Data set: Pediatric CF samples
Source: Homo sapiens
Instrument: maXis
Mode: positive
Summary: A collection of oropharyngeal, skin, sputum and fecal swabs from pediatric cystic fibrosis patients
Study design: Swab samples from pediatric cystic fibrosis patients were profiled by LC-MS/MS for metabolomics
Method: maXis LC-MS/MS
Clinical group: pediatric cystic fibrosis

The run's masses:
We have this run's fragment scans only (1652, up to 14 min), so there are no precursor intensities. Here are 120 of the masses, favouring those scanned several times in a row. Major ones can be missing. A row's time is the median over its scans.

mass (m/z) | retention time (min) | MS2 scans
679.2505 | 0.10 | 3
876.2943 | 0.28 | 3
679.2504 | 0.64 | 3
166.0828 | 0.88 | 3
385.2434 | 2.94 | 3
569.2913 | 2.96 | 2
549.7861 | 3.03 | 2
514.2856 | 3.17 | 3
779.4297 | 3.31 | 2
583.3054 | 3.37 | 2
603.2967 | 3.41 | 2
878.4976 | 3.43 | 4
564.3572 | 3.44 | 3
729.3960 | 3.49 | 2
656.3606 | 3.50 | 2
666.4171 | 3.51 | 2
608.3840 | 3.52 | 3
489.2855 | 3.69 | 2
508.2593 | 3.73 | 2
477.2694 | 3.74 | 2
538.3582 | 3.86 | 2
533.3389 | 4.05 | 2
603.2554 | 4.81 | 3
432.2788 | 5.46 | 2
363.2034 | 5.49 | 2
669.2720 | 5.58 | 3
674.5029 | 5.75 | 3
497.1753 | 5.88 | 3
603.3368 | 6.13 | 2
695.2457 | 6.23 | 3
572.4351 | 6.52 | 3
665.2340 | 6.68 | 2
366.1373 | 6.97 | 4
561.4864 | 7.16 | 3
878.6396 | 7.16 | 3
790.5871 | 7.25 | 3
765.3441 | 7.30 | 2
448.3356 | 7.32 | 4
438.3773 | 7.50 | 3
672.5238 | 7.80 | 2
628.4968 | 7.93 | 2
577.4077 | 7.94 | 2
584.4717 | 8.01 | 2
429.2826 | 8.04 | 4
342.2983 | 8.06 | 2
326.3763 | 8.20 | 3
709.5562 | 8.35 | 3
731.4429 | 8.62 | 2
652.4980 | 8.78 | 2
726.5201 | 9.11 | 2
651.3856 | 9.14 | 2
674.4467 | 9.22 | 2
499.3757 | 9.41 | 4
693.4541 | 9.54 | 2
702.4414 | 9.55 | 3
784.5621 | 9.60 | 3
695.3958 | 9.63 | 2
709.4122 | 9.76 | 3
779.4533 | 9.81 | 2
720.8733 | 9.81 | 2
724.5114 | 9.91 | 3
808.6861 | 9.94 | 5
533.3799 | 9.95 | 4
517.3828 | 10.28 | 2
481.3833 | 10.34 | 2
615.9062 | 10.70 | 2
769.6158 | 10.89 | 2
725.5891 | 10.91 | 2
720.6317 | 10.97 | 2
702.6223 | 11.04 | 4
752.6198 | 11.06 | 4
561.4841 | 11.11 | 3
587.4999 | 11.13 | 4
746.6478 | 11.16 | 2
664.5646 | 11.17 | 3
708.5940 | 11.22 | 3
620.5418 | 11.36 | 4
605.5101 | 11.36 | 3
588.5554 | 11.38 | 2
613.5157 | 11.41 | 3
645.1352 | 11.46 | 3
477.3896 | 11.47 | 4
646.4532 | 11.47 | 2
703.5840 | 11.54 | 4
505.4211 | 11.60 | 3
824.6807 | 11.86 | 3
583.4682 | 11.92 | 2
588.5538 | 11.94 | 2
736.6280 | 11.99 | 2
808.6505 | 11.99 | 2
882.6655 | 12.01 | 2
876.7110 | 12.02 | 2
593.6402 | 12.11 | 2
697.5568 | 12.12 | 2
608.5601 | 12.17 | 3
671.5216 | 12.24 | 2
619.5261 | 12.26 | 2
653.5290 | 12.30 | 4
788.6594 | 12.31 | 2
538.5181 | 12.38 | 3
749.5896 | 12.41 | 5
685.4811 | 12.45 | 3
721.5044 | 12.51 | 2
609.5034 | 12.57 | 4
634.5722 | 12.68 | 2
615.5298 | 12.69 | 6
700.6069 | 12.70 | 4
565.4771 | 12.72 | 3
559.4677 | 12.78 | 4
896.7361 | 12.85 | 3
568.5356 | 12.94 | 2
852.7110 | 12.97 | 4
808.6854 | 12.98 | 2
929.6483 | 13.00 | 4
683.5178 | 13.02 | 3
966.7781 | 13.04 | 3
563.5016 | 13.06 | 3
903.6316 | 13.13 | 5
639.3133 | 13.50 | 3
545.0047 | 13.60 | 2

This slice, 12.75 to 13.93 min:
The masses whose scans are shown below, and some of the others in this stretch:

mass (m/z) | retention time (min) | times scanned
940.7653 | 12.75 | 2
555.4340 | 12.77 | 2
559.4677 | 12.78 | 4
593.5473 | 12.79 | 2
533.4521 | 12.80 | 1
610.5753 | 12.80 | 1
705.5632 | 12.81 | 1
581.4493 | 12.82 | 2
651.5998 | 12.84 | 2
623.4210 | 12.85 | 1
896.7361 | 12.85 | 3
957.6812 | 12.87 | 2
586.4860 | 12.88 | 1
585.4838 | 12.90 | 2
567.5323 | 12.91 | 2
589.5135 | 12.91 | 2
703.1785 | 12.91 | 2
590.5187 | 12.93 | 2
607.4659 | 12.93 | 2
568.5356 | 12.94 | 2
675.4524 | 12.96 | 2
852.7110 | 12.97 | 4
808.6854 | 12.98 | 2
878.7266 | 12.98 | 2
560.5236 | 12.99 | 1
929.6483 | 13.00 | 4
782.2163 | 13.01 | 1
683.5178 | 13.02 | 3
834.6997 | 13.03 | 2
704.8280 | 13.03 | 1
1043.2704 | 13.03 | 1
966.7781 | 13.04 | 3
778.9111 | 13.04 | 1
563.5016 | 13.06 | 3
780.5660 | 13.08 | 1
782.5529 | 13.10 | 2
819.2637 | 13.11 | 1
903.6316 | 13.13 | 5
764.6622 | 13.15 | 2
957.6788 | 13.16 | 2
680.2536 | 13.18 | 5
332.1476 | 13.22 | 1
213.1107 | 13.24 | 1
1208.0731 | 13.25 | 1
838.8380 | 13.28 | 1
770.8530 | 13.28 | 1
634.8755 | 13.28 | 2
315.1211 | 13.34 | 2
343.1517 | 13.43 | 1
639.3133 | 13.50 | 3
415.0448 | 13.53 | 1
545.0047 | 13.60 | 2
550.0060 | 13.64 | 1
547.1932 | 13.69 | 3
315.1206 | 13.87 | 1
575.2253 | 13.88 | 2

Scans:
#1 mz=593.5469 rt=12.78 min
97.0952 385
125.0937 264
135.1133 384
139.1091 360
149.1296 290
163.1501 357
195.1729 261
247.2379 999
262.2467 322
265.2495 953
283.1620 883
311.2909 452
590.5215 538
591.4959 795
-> Tentative composition C38H73O4+. Much of the strong signal is not assigned to this ion.

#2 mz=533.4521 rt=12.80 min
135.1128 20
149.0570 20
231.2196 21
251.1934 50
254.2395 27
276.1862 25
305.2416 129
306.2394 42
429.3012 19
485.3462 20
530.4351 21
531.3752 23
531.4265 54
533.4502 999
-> The ion is C32H62NaO4+. This ion alone may not settle the call.

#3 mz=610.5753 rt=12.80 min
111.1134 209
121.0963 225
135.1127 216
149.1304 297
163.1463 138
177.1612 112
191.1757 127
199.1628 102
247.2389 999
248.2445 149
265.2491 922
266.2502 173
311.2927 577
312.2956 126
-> The ion is C38H76NO4+. Much of the strong signal is not assigned to this ion.

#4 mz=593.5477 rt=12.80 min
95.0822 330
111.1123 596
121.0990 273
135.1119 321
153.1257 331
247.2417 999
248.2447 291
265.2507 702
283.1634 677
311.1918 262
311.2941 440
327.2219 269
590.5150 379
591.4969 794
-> Tentative composition C38H73O4+. Much of the strong signal is not assigned to this ion.

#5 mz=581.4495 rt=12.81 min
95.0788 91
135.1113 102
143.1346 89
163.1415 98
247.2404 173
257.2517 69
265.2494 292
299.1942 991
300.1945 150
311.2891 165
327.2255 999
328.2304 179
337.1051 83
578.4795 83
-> Tentative composition C33H61N2O6+.
Peak formulas, by exact mass:
- 327.2255: C17H31N2O4+
- 299.1942: C15H27N2O4+
- 247.2404: C18H31+

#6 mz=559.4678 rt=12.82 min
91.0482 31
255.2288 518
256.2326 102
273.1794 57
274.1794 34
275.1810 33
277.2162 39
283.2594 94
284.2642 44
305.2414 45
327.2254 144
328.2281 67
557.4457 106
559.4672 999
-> Tentative composition C34H64NaO4+. This ion alone may not settle the call.

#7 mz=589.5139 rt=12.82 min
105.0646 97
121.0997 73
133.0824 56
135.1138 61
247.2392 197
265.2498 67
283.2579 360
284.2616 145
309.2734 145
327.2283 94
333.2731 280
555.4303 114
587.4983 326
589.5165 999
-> The ion is C36H70NaO4+. This scan alone may not settle the call.

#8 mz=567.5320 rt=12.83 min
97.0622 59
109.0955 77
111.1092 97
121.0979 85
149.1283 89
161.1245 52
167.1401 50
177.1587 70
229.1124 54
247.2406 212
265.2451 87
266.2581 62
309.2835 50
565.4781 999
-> The ion is C36H71O4+. This scan alone may not settle the call. Much of the strong signal is not assigned to this ion.

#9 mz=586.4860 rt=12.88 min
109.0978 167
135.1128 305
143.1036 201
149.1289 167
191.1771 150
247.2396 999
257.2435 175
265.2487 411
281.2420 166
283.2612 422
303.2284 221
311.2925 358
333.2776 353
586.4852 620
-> Tentative composition C36H66NaO4+. What was isolated is the M+1 isotope of that ion.

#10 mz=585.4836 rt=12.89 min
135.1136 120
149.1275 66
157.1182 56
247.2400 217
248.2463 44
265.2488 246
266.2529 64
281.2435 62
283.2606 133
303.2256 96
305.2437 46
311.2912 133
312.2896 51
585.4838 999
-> Tentative composition C36H66NaO4+.

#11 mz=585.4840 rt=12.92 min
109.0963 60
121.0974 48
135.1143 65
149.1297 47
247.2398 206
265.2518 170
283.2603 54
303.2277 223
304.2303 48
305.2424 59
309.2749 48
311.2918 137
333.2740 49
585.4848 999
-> The ion is C36H66NaO4+. This scan alone may not settle the call.
Peak formulas, by exact mass:
- 585.4848: precursor
- 333.2740: C20H38NaO2+
- 309.2749: C18H38NaO2+
- 303.2277: C18H32NaO2+
- 265.2518: C18H33O+
Candidates for C36H66O4 [M+Na]+, with the chance of each:
- [(Z)-octadec-9-enoyl] (Z)-octadec-9-eneperoxoate, CCCCCCCCC=CCCCCCCCC(=O)OOC(=O)CCCCCCCC=CCCCCCCCC 0.15
- none of these 0.85

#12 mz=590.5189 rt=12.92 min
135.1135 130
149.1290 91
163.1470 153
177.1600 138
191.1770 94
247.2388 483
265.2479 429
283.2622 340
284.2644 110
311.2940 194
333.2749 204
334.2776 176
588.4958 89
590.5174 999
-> Low-mass fragments fit 163.1470 C12H19+.

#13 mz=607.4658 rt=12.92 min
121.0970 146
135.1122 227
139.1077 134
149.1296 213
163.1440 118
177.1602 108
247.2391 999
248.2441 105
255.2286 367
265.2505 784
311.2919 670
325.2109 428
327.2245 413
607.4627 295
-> Low-mass fragments fit 135.1122 C5H15N2O2+, 121.0970 C4H13N2O2+.

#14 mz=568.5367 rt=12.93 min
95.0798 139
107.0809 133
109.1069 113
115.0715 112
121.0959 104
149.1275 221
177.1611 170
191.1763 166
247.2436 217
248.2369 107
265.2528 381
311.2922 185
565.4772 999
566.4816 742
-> Tentative composition C36H71O4+. What was isolated is the M+1 isotope of that ion.

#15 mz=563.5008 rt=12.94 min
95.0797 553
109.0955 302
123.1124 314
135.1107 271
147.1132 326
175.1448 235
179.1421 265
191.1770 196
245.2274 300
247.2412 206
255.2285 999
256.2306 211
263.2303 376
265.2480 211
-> Tentative composition C36H67O4+. This ion alone may not settle the call. Much of the strong signal is not assigned to this ion.

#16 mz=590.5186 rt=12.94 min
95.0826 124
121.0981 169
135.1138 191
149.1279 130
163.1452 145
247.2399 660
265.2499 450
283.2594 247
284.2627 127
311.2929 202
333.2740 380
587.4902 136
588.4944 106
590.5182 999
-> Likely formula C36H70O4 ([M+Na]+, ion C36H70NaO4+). What was isolated is the M+1 isotope of that ion.

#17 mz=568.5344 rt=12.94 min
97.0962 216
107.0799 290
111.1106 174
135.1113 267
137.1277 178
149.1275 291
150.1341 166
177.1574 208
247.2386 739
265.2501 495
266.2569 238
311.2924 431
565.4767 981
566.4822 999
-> Low-mass fragments fit 149.1275 C6H17N2O2+.

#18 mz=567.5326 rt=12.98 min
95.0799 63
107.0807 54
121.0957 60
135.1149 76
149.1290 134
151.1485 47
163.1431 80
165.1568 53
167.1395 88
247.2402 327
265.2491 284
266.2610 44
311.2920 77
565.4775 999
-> The ion is C36H71O4+. Much of the strong signal is not assigned to this ion.

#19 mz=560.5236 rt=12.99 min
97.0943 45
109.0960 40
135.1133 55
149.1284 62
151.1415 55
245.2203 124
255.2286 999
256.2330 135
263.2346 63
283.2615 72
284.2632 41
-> The ion is C33H70NO5+. This scan alone may not settle the call. Much of the strong signal is not assigned to this ion.

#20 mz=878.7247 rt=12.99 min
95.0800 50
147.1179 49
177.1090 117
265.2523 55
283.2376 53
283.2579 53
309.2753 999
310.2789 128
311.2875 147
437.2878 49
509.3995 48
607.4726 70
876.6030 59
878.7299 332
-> Tentative composition C56H96NO6+. This scan alone may not settle the call. Much of the strong signal is not assigned to this ion.

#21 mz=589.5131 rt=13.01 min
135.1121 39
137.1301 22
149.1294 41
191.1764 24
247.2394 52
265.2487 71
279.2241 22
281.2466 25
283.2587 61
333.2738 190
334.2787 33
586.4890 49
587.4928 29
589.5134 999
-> Likely formula C36H70O4 ([M+Na]+, ion C36H70NaO4+).
Peak formulas, by exact mass:
- 589.5134: precursor
- 333.2738: C20H38NaO2+
- 281.2466: C18H33O2+
- 265.2487: C16H34NaO+

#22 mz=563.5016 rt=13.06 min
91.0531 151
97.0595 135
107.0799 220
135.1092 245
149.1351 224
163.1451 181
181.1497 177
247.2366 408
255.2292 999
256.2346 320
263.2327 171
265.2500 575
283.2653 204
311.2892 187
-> Tentative composition C36H67O4+. Much of the strong signal is not assigned to this ion.

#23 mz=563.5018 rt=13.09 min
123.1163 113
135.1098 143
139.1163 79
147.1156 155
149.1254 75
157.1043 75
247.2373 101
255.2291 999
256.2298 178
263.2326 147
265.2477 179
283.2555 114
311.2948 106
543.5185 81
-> Tentative composition C36H67O4+. Much of the strong signal is not assigned to this ion.

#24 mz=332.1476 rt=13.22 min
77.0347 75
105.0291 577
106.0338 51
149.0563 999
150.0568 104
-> The ion is C18H22NO5+. This scan alone may not settle the call. Much of the strong signal is not assigned to this ion.

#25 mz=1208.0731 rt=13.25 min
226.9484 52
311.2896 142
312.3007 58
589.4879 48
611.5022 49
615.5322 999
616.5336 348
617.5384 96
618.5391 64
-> Tentative composition C76H144NaO8+. This ion alone may not settle the call. Much of the strong signal is not assigned to this ion.

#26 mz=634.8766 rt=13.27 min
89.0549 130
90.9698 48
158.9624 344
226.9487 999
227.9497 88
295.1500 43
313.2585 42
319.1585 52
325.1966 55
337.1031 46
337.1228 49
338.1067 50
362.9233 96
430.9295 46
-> Likely salt cluster ion. This scan alone may not settle the call.

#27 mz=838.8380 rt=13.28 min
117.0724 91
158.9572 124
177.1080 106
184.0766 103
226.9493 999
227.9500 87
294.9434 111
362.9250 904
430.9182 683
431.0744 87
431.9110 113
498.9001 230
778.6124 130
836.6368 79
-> Likely salt cluster ion. This scan alone may not settle the call.

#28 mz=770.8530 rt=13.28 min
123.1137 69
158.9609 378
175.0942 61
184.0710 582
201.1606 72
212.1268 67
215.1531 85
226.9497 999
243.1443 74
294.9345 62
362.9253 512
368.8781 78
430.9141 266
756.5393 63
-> Likely salt cluster ion. This scan alone may not settle the call.

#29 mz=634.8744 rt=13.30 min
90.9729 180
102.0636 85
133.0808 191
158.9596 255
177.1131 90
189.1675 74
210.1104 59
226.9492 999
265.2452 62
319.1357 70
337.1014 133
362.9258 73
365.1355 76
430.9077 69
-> Likely salt cluster ion. This scan alone may not settle the call.

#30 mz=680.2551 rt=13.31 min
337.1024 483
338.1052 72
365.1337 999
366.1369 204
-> Tentative formulas, best first: C36H39N3NaO9+ 0.08.

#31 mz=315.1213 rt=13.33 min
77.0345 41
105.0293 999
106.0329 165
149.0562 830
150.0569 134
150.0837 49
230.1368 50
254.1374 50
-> The ion is C18H19O5+. This scan alone may not settle the call. Much of the strong signal is not assigned to this ion.

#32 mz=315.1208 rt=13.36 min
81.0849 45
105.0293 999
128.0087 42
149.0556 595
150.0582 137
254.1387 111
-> The ion is C18H19O5+. Much of the strong signal is not assigned to this ion.

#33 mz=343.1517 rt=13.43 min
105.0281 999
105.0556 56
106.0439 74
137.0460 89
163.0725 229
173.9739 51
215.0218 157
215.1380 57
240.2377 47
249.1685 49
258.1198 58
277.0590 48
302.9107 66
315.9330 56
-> The ion is C20H23O5+. This scan alone may not settle the call. Much of the strong signal is not assigned to this ion.

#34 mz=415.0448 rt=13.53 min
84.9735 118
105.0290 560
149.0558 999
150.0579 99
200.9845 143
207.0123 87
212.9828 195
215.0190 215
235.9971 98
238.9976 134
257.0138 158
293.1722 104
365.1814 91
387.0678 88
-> Tentative composition C15H16ClN4O6S+.
Peak formulas, by exact mass:
- 257.0138: C10H10ClN2O2S+
- 149.0558: C4H9N2O4+
- 105.0290: C2H5N2O3+
- 84.9735: C3HOS+
Candidates for C15H15ClN4O6S [M+H]+, with the chance of each:
- CCOC(=O)c1ccccc1S(=O)(=O)NC(=O)Nc1nc(Cl)cc(OC)n1 0.49
- none of these 0.51

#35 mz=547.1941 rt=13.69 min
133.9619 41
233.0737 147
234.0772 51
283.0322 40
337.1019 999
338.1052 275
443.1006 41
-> Tentative formulas, best first: C23H35N2O11S+ 0.14.

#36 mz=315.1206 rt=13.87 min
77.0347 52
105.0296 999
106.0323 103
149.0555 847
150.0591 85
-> Tentative composition C18H19O5+. This scan alone may not settle the call. Much of the strong signal is not assigned to this ion.

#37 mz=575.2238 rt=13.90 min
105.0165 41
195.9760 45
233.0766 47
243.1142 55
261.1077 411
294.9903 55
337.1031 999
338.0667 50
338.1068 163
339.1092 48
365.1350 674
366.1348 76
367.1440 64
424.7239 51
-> Likely formula C31H36O9 ([M+Na]+, ion C31H36NaO9+).
Peak formulas, by exact mass:
- 365.1350: C20H22NaO5+
- 337.1031: C18H18NaO5+
- 261.1077: C13H18NaO4+
- 233.0766: C11H14NaO4+

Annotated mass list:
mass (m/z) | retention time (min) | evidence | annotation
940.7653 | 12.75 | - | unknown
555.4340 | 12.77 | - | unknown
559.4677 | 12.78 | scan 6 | tentatively C34H64NaO4+
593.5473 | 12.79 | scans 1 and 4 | tentatively C38H73O4+ (the spectrum may be mixed)
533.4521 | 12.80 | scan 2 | probably C32H62NaO4+
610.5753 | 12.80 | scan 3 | probably C38H76NO4+ (the spectrum may be mixed)
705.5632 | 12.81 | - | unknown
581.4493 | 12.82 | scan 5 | tentatively C33H61N2O6+
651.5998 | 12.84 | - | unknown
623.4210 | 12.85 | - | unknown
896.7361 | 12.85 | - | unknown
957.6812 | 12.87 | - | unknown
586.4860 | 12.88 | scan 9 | perhaps an isotope peak of C36H66NaO4+
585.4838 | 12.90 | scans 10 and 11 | tentatively C36H66NaO4+
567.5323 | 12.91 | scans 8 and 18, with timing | probably [M+H]+ of the molecule that gives 589.5135 (C36H70O4)
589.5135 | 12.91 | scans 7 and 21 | probably C36H70O4 [M+Na]+
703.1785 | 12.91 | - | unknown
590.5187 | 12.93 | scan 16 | perhaps an isotope peak of C36H70NaO4+
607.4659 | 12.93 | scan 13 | unknown
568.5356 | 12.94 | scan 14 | perhaps an isotope peak of C36H71O4+
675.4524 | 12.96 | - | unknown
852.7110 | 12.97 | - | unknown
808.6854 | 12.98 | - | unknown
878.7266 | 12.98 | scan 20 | tentatively C56H96NO6+ (the spectrum may be mixed)
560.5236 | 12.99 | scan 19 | probably C33H70NO5+ (the spectrum may be mixed)
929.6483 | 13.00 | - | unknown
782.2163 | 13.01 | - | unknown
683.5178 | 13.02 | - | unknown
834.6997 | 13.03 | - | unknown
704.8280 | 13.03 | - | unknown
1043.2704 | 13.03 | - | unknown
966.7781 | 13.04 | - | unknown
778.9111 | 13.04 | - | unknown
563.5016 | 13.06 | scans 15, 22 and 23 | tentatively C36H67O4+ (the spectrum may be mixed)
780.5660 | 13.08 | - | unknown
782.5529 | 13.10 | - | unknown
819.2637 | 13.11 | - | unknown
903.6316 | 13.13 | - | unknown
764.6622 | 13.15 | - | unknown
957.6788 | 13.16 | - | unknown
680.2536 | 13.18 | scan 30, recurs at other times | unknown (perhaps background, or a peak's tail)
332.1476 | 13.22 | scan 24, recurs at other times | probably C18H22NO5+ (the spectrum may be mixed) (perhaps background, or a peak's tail)
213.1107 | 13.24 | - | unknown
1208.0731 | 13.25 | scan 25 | tentatively C76H144NaO8+ (the spectrum may be mixed)
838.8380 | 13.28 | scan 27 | probably a salt cluster ion
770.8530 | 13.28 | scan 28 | probably a salt cluster ion
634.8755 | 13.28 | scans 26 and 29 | probably a salt cluster ion
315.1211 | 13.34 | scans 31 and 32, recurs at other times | probably C18H19O5+ (the spectrum may be mixed) (perhaps background, or a peak's tail)
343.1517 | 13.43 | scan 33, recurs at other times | probably C20H23O5+ (the spectrum may be mixed) (perhaps background, or a peak's tail)
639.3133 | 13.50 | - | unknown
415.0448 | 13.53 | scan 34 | tentatively C15H16ClN4O6S+
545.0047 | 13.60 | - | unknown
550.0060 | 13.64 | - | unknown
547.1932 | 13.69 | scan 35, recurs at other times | unknown (perhaps background, or a peak's tail)
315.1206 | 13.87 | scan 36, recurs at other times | tentatively C18H19O5+ (the spectrum may be mixed) (perhaps background, or a peak's tail)
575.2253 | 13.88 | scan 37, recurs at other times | probably C31H36O9 [M+Na]+ (perhaps background, or a peak's tail)

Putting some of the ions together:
- At 12.91 min, 2 masses probably come from one molecule, C36H70O4: 589.5135 [M+Na]+ and 567.5323 [M+H]+.